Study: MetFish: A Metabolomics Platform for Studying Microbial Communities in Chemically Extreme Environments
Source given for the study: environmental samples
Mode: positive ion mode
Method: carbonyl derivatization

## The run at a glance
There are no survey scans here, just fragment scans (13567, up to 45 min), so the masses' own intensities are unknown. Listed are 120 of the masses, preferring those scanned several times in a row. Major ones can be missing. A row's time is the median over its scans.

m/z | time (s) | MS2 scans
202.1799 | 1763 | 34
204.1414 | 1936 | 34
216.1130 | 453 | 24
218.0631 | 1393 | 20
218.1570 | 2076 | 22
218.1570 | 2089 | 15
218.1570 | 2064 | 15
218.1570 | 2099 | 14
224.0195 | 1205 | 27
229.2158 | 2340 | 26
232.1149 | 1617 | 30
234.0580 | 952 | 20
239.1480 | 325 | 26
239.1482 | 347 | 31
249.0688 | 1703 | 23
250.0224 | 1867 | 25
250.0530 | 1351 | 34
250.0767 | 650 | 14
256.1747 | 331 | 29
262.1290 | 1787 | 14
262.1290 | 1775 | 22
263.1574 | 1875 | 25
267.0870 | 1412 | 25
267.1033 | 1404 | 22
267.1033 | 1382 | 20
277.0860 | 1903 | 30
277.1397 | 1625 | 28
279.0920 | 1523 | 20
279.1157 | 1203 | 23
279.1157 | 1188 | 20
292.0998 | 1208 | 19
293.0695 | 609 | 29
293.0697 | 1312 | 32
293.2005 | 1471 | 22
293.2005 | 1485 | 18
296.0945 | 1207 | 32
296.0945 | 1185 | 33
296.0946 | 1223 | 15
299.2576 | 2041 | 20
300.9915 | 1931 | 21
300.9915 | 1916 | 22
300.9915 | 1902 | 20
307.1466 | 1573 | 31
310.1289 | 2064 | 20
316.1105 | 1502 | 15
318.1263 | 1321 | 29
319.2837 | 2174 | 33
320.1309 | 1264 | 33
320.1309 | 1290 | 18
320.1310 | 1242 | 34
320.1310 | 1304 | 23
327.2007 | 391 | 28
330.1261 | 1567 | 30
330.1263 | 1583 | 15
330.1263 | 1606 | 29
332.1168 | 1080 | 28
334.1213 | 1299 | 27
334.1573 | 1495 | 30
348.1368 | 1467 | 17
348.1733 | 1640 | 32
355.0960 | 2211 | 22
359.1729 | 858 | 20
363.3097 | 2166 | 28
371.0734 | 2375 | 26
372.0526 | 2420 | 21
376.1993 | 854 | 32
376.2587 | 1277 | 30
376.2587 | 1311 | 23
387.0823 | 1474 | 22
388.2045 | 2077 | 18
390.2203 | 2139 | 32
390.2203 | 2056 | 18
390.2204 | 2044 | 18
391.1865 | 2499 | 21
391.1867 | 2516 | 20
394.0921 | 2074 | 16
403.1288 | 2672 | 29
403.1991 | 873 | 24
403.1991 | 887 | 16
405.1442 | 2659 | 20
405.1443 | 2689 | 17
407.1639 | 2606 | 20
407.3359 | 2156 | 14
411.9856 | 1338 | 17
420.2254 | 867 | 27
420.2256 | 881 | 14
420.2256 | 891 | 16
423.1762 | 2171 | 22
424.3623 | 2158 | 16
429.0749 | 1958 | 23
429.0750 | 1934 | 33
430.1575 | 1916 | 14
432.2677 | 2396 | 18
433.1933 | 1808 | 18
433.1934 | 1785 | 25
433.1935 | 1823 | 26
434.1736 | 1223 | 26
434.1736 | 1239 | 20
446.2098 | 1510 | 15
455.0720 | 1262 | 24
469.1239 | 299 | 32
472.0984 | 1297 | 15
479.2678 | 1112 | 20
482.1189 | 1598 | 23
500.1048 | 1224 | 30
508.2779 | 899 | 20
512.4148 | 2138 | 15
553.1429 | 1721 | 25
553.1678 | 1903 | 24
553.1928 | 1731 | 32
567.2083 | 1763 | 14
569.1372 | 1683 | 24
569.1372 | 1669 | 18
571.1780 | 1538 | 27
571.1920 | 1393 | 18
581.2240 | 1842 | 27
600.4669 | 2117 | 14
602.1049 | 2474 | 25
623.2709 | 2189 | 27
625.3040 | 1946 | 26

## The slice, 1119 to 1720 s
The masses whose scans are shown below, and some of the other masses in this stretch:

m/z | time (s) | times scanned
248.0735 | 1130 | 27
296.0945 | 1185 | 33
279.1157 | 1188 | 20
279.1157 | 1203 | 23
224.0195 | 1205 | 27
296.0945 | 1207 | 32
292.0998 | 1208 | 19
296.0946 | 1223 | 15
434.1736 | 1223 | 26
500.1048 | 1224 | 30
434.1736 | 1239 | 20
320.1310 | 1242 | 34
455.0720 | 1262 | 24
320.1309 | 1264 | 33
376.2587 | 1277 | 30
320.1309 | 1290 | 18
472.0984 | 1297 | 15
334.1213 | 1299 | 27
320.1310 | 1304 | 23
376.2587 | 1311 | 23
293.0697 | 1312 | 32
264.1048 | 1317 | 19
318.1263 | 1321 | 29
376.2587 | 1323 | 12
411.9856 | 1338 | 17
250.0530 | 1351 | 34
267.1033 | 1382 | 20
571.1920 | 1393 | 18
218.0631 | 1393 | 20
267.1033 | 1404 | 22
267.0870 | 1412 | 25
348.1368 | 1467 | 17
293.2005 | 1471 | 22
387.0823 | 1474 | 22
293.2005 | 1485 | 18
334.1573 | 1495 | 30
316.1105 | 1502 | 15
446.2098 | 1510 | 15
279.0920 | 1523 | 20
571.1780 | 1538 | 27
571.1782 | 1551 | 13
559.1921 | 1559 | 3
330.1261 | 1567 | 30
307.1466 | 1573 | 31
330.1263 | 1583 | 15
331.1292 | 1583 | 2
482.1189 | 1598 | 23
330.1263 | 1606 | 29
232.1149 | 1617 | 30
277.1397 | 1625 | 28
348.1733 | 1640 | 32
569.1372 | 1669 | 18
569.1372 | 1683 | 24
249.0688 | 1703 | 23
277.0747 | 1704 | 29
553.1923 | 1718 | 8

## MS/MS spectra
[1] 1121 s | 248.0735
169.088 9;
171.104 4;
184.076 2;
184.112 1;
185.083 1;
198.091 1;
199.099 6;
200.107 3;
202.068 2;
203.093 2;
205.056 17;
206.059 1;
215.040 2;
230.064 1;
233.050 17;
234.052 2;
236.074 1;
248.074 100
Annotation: Ion C13H14NO2S+, likely [M+H]+ of C13H13NO2S; structure open.
Assigned peaks:
  m/z 248.074 C13H14NO2S+ (precursor)
  m/z 230.064 C13H12NOS+ loss of H2O
  m/z 202.068 C12H12NS+ loss of CH2O2
  m/z 200.107 C13H14NO+ loss of OS
  m/z 198.091 C13H12NO+ loss of H2OS
  m/z 184.112 C13H14N+ loss of O2S
  m/z 184.076 C12H10NO+ loss of CH4OS

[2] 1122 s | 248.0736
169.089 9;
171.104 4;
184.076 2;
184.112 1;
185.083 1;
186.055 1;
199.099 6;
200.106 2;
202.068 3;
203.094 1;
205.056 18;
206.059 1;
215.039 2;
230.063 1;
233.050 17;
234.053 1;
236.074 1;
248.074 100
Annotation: Ion C13H14NO2S+, likely [M+H]+ of C13H13NO2S; structure open.
Assigned peaks:
  m/z 248.074 C13H14NO2S+ (precursor)
  m/z 230.063 C13H12NOS+ loss of H2O
  m/z 202.068 C12H12NS+ loss of CH2O2
  m/z 200.106 C13H14NO+ loss of OS
  m/z 186.055 C11H8NO2+ loss of C2H6S
  m/z 184.112 C13H14N+ loss of O2S
  m/z 184.076 C12H10NO+ loss of CH4OS

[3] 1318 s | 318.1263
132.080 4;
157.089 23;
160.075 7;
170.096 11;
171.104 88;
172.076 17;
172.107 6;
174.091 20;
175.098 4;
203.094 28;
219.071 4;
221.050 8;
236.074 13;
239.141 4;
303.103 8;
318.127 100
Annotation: Ion C16H20N3O2S+, likely [M+H]+ of C16H19N3O2S; structure open.
Assigned peaks:
  m/z 318.127 C16H20N3O2S+ (precursor)
  m/z 236.074 C12H14NO2S+ loss of C4H6N2
  m/z 172.076 C11H10NO+ loss of C5H10N2OS
  m/z 170.096 C12H12N+ loss of C4H8N2O2S
  m/z 160.075 C10H10NO+ loss of C6H10N2OS
  m/z 132.080 C9H10N+ loss of C7H10N2O2S

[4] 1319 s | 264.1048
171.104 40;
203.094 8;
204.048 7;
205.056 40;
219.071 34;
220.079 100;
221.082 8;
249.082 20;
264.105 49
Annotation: Ion C14H18NO2S+, likely [M+H]+ of C14H17NO2S; structure open. Class: Naphthalenes.
Assigned peaks:
  m/z 264.105 C14H18NO2S+ (precursor)
  m/z 220.079 C12H14NOS+ loss of C2H4O
  m/z 204.048 C11H10NOS+ loss of C3H8O

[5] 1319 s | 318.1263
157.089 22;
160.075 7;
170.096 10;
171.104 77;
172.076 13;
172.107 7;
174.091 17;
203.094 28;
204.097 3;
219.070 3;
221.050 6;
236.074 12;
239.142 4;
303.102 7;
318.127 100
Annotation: Ion C16H20N3O2S+, likely [M+H]+ of C16H19N3O2S; structure open.
Assigned peaks:
  m/z 318.127 C16H20N3O2S+ (precursor)
  m/z 236.074 C12H14NO2S+ loss of C4H6N2
  m/z 172.076 C11H10NO+ loss of C5H10N2OS
  m/z 170.096 C12H12N+ loss of C4H8N2O2S
  m/z 160.075 C10H10NO+ loss of C6H10N2OS

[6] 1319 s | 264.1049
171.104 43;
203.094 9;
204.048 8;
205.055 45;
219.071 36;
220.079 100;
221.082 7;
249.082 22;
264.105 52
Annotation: Ion C14H18NO2S+, likely [M+H]+ of C14H17NO2S; structure open. Class: Naphthalenes.
Assigned peaks:
  m/z 264.105 C14H18NO2S+ (precursor)
  m/z 220.079 C12H14NOS+ loss of C2H4O
  m/z 204.048 C11H10NOS+ loss of C3H8O

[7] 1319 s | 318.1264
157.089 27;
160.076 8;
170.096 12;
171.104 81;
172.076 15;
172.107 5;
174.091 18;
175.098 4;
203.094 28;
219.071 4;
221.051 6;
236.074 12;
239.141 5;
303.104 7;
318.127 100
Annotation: Ion C16H20N3O2S+, likely [M+H]+ of C16H19N3O2S; structure open.
Assigned peaks:
  m/z 318.127 C16H20N3O2S+ (precursor)
  m/z 236.074 C12H14NO2S+ loss of C4H6N2
  m/z 172.076 C11H10NO+ loss of C5H10N2OS
  m/z 170.096 C12H12N+ loss of C4H8N2O2S
  m/z 160.076 C10H10NO+ loss of C6H10N2OS

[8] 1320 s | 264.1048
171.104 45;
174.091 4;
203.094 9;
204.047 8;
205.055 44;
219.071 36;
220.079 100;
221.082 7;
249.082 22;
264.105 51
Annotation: Ion C14H18NO2S+, likely [M+H]+ of C14H17NO2S; structure open.
Assigned peaks:
  m/z 264.105 C14H18NO2S+ (precursor)
  m/z 220.079 C12H14NOS+ loss of C2H4O
  m/z 204.047 C11H10NOS+ loss of C3H8O

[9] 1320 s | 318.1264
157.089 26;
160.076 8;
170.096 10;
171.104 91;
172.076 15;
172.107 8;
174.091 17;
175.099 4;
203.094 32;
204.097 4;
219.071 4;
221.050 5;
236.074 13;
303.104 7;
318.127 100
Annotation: Ion C16H20N3O2S+, likely [M+H]+ of C16H19N3O2S; structure open. Class: Naphthalenes.
Assigned peaks:
  m/z 318.127 C16H20N3O2S+ (precursor)
  m/z 236.074 C12H14NO2S+ loss of C4H6N2
  m/z 172.076 C11H10NO+ loss of C5H10N2OS
  m/z 170.096 C12H12N+ loss of C4H8N2O2S
  m/z 160.076 C10H10NO+ loss of C6H10N2OS

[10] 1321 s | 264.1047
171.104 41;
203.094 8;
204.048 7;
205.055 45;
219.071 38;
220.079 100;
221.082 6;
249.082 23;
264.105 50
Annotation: Ion C14H18NO2S+, likely [M+H]+ of C14H17NO2S; structure open. Class: Naphthalenes.
Assigned peaks:
  m/z 264.105 C14H18NO2S+ (precursor)
  m/z 220.079 C12H14NOS+ loss of C2H4O
  m/z 204.048 C11H10NOS+ loss of C3H8O

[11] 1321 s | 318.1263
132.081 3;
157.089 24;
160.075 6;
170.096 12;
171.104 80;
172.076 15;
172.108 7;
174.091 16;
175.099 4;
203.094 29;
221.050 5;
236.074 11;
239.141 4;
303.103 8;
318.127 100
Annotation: Ion C16H20N3O2S+, likely [M+H]+ of C16H19N3O2S; structure open. Class: Naphthalenes.
Assigned peaks:
  m/z 318.127 C16H20N3O2S+ (precursor)
  m/z 236.074 C12H14NO2S+ loss of C4H6N2
  m/z 172.076 C11H10NO+ loss of C5H10N2OS
  m/z 170.096 C12H12N+ loss of C4H8N2O2S
  m/z 160.075 C10H10NO+ loss of C6H10N2OS
  m/z 132.081 C9H10N+ loss of C7H10N2O2S

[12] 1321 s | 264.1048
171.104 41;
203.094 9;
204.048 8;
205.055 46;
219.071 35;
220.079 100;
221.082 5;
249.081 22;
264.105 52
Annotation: Ion C14H18NO2S+, likely [M+H]+ of C14H17NO2S; structure open. Class: Naphthalenes.
Assigned peaks:
  m/z 264.105 C14H18NO2S+ (precursor)
  m/z 220.079 C12H14NOS+ loss of C2H4O
  m/z 204.048 C11H10NOS+ loss of C3H8O

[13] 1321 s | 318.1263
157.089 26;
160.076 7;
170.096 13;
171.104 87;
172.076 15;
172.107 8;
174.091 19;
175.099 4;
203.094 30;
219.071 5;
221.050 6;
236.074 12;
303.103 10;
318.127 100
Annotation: Ion C16H20N3O2S+, likely [M+H]+ of C16H19N3O2S; structure open. Class: Naphthalenes.
Assigned peaks:
  m/z 318.127 C16H20N3O2S+ (precursor)
  m/z 236.074 C12H14NO2S+ loss of C4H6N2
  m/z 172.076 C11H10NO+ loss of C5H10N2OS
  m/z 170.096 C12H12N+ loss of C4H8N2O2S
  m/z 160.076 C10H10NO+ loss of C6H10N2OS

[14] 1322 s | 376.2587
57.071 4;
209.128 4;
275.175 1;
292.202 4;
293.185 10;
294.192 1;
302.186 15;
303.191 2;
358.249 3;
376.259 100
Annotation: The ion is C21H34N3O3+. Class: Benzene and substituted derivatives.
Assigned peaks:
  m/z 376.259 C21H34N3O3+ (precursor)
  m/z 358.249 C21H32N3O2+ loss of H2O
  m/z 302.186 C17H24N3O2+ loss of C4H10O
  m/z 293.185 C16H25N2O3+ loss of C5H9N
  m/z 292.202 C16H26N3O2+ loss of C5H8O
  m/z 275.175 C16H23N2O2+ loss of C5H11NO
  m/z 209.128 C11H17N2O2+ loss of C10H17NO
  m/z 57.071 C4H9+

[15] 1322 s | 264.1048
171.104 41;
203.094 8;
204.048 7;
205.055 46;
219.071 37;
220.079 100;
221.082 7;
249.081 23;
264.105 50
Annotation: Ion C14H18NO2S+, likely [M+H]+ of C14H17NO2S; structure open. Class: Naphthalenes.
Assigned peaks:
  m/z 264.105 C14H18NO2S+ (precursor)
  m/z 220.079 C12H14NOS+ loss of C2H4O
  m/z 204.048 C11H10NOS+ loss of C3H8O

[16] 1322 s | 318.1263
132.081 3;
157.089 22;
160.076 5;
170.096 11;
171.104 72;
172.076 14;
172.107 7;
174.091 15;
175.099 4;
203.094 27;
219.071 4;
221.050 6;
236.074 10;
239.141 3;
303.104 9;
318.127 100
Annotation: Ion C16H20N3O2S+, likely [M+H]+ of C16H19N3O2S; structure open.
Assigned peaks:
  m/z 318.127 C16H20N3O2S+ (precursor)
  m/z 236.074 C12H14NO2S+ loss of C4H6N2
  m/z 172.076 C11H10NO+ loss of C5H10N2OS
  m/z 170.096 C12H12N+ loss of C4H8N2O2S
  m/z 160.076 C10H10NO+ loss of C6H10N2OS
  m/z 132.081 C9H10N+ loss of C7H10N2O2S

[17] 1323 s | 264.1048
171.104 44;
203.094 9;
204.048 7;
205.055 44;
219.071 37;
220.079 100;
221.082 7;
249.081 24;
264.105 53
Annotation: Ion C14H18NO2S+, likely [M+H]+ of C14H17NO2S; structure open.
Assigned peaks:
  m/z 264.105 C14H18NO2S+ (precursor)
  m/z 220.079 C12H14NOS+ loss of C2H4O
  m/z 204.048 C11H10NOS+ loss of C3H8O

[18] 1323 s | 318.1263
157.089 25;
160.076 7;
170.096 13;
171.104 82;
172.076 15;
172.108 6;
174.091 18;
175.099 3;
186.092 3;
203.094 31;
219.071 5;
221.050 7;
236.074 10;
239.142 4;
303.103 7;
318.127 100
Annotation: Ion C16H20N3O2S+, likely [M+H]+ of C16H19N3O2S; structure open. Class: Naphthalenes.
Assigned peaks:
  m/z 318.127 C16H20N3O2S+ (precursor)
  m/z 236.074 C12H14NO2S+ loss of C4H6N2
  m/z 186.092 C12H12NO+ loss of C4H8N2OS
  m/z 172.076 C11H10NO+ loss of C5H10N2OS
  m/z 170.096 C12H12N+ loss of C4H8N2O2S
  m/z 160.076 C10H10NO+ loss of C6H10N2OS

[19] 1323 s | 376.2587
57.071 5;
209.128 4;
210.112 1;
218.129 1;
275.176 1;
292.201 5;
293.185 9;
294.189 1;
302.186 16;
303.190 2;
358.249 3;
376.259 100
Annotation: The ion is C21H34N3O3+. Class: Benzene and substituted derivatives.
Assigned peaks:
  m/z 376.259 C21H34N3O3+ (precursor)
  m/z 358.249 C21H32N3O2+ loss of H2O
  m/z 302.186 C17H24N3O2+ loss of C4H10O
  m/z 293.185 C16H25N2O3+ loss of C5H9N
  m/z 292.201 C16H26N3O2+ loss of C5H8O
  m/z 275.176 C16H23N2O2+ loss of C5H11NO
  m/z 218.129 C12H16N3O+ loss of C9H18O2
  m/z 210.112 C11H16NO3+ loss of C10H18N2
  m/z 209.128 C11H17N2O2+ loss of C10H17NO
  m/z 57.071 C4H9+

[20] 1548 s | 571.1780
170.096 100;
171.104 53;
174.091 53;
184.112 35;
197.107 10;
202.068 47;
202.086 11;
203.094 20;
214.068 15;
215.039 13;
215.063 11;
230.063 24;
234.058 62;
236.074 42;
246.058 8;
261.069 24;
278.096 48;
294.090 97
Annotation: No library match. Tentative formulas, best first: C24H31N2O14+, score 0.09.

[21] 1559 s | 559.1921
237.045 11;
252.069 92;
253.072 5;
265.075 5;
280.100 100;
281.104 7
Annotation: Ion formula probably C28H35N2O6S2+. Class: Naphthalenes.

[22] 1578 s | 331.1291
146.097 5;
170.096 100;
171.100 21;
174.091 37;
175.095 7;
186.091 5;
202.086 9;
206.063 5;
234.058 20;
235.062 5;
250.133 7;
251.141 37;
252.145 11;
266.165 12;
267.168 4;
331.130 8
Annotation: Ion C17H20N3O2S+, likely [M+H]+ of C17H19N3O2S; structure open. The selected precursor is its M+1 isotope peak.

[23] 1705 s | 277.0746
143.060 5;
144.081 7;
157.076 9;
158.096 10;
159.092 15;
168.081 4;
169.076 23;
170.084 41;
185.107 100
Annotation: Likely calcium adduct ion: CaC14H13N4+.

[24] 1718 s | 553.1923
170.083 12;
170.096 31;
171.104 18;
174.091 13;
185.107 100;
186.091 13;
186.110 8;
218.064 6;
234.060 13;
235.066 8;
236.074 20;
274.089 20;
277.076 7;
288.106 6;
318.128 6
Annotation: Ion C28H33N4O4S2+, likely [M+H]+ of C28H32N4O4S2; structure open.
Assigned peaks:
  m/z 235.066 C10H11N4OS+
  m/z 218.064 C12H12NOS+
  m/z 186.091 C12H12NO+
  m/z 185.107 C12H13N2+
  m/z 170.096 C12H12N+
  m/z 170.083 C8H12NO3+

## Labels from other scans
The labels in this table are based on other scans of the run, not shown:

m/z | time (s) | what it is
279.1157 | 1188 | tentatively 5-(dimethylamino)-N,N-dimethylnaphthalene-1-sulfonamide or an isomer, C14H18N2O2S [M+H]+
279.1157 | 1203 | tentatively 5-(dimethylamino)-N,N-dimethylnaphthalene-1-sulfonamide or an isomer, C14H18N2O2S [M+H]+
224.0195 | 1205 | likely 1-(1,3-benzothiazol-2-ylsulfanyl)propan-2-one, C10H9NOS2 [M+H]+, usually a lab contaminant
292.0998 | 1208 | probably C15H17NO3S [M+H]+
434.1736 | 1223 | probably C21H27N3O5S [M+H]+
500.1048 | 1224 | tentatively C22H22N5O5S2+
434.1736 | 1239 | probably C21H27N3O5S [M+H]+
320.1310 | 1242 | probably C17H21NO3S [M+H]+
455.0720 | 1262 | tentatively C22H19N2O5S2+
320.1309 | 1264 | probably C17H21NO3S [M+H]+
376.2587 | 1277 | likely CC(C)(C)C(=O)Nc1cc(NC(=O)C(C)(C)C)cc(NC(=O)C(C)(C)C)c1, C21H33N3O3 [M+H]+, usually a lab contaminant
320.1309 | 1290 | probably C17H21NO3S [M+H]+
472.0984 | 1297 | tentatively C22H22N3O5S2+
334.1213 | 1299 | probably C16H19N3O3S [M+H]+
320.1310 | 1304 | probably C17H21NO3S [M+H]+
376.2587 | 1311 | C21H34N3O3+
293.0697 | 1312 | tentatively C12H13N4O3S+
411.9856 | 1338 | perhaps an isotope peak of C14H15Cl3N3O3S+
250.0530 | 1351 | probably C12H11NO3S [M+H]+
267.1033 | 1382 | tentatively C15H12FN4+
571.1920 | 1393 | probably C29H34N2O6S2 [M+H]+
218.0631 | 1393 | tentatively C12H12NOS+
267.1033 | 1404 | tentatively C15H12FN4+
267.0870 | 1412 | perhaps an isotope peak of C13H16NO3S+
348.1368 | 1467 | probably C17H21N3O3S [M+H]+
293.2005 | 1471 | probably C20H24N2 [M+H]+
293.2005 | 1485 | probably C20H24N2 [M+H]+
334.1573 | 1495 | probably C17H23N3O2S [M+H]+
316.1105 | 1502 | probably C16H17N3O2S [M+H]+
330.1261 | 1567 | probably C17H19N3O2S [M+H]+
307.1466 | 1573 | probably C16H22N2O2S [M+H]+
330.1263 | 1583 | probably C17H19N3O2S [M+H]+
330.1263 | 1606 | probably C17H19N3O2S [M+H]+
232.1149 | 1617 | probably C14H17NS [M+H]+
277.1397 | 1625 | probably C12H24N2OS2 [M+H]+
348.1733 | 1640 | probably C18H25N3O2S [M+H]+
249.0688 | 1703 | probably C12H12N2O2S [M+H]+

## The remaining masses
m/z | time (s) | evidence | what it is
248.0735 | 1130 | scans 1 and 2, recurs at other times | probably C13H13NO2S [M+H]+ (perhaps background, or a peak's tail)
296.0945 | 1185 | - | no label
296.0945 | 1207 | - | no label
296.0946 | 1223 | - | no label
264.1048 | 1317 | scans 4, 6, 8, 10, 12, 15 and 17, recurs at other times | probably C14H17NO2S [M+H]+ (perhaps background, or a peak's tail)
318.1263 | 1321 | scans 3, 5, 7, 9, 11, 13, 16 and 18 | probably C16H19N3O2S [M+H]+
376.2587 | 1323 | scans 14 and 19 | C21H34N3O3+
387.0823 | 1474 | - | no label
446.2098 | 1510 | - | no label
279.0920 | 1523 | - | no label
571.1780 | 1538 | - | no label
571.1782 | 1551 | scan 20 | no label
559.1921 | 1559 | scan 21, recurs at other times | tentatively C28H35N2O6S2+ (perhaps background, or a peak's tail)
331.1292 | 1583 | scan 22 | perhaps an isotope peak of C17H20N3O2S+
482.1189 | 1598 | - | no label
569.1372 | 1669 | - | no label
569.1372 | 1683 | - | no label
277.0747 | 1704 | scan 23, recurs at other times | probably a calcium adduct ion (perhaps background, or a peak's tail)
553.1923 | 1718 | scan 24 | probably C28H32N4O4S2 [M+H]+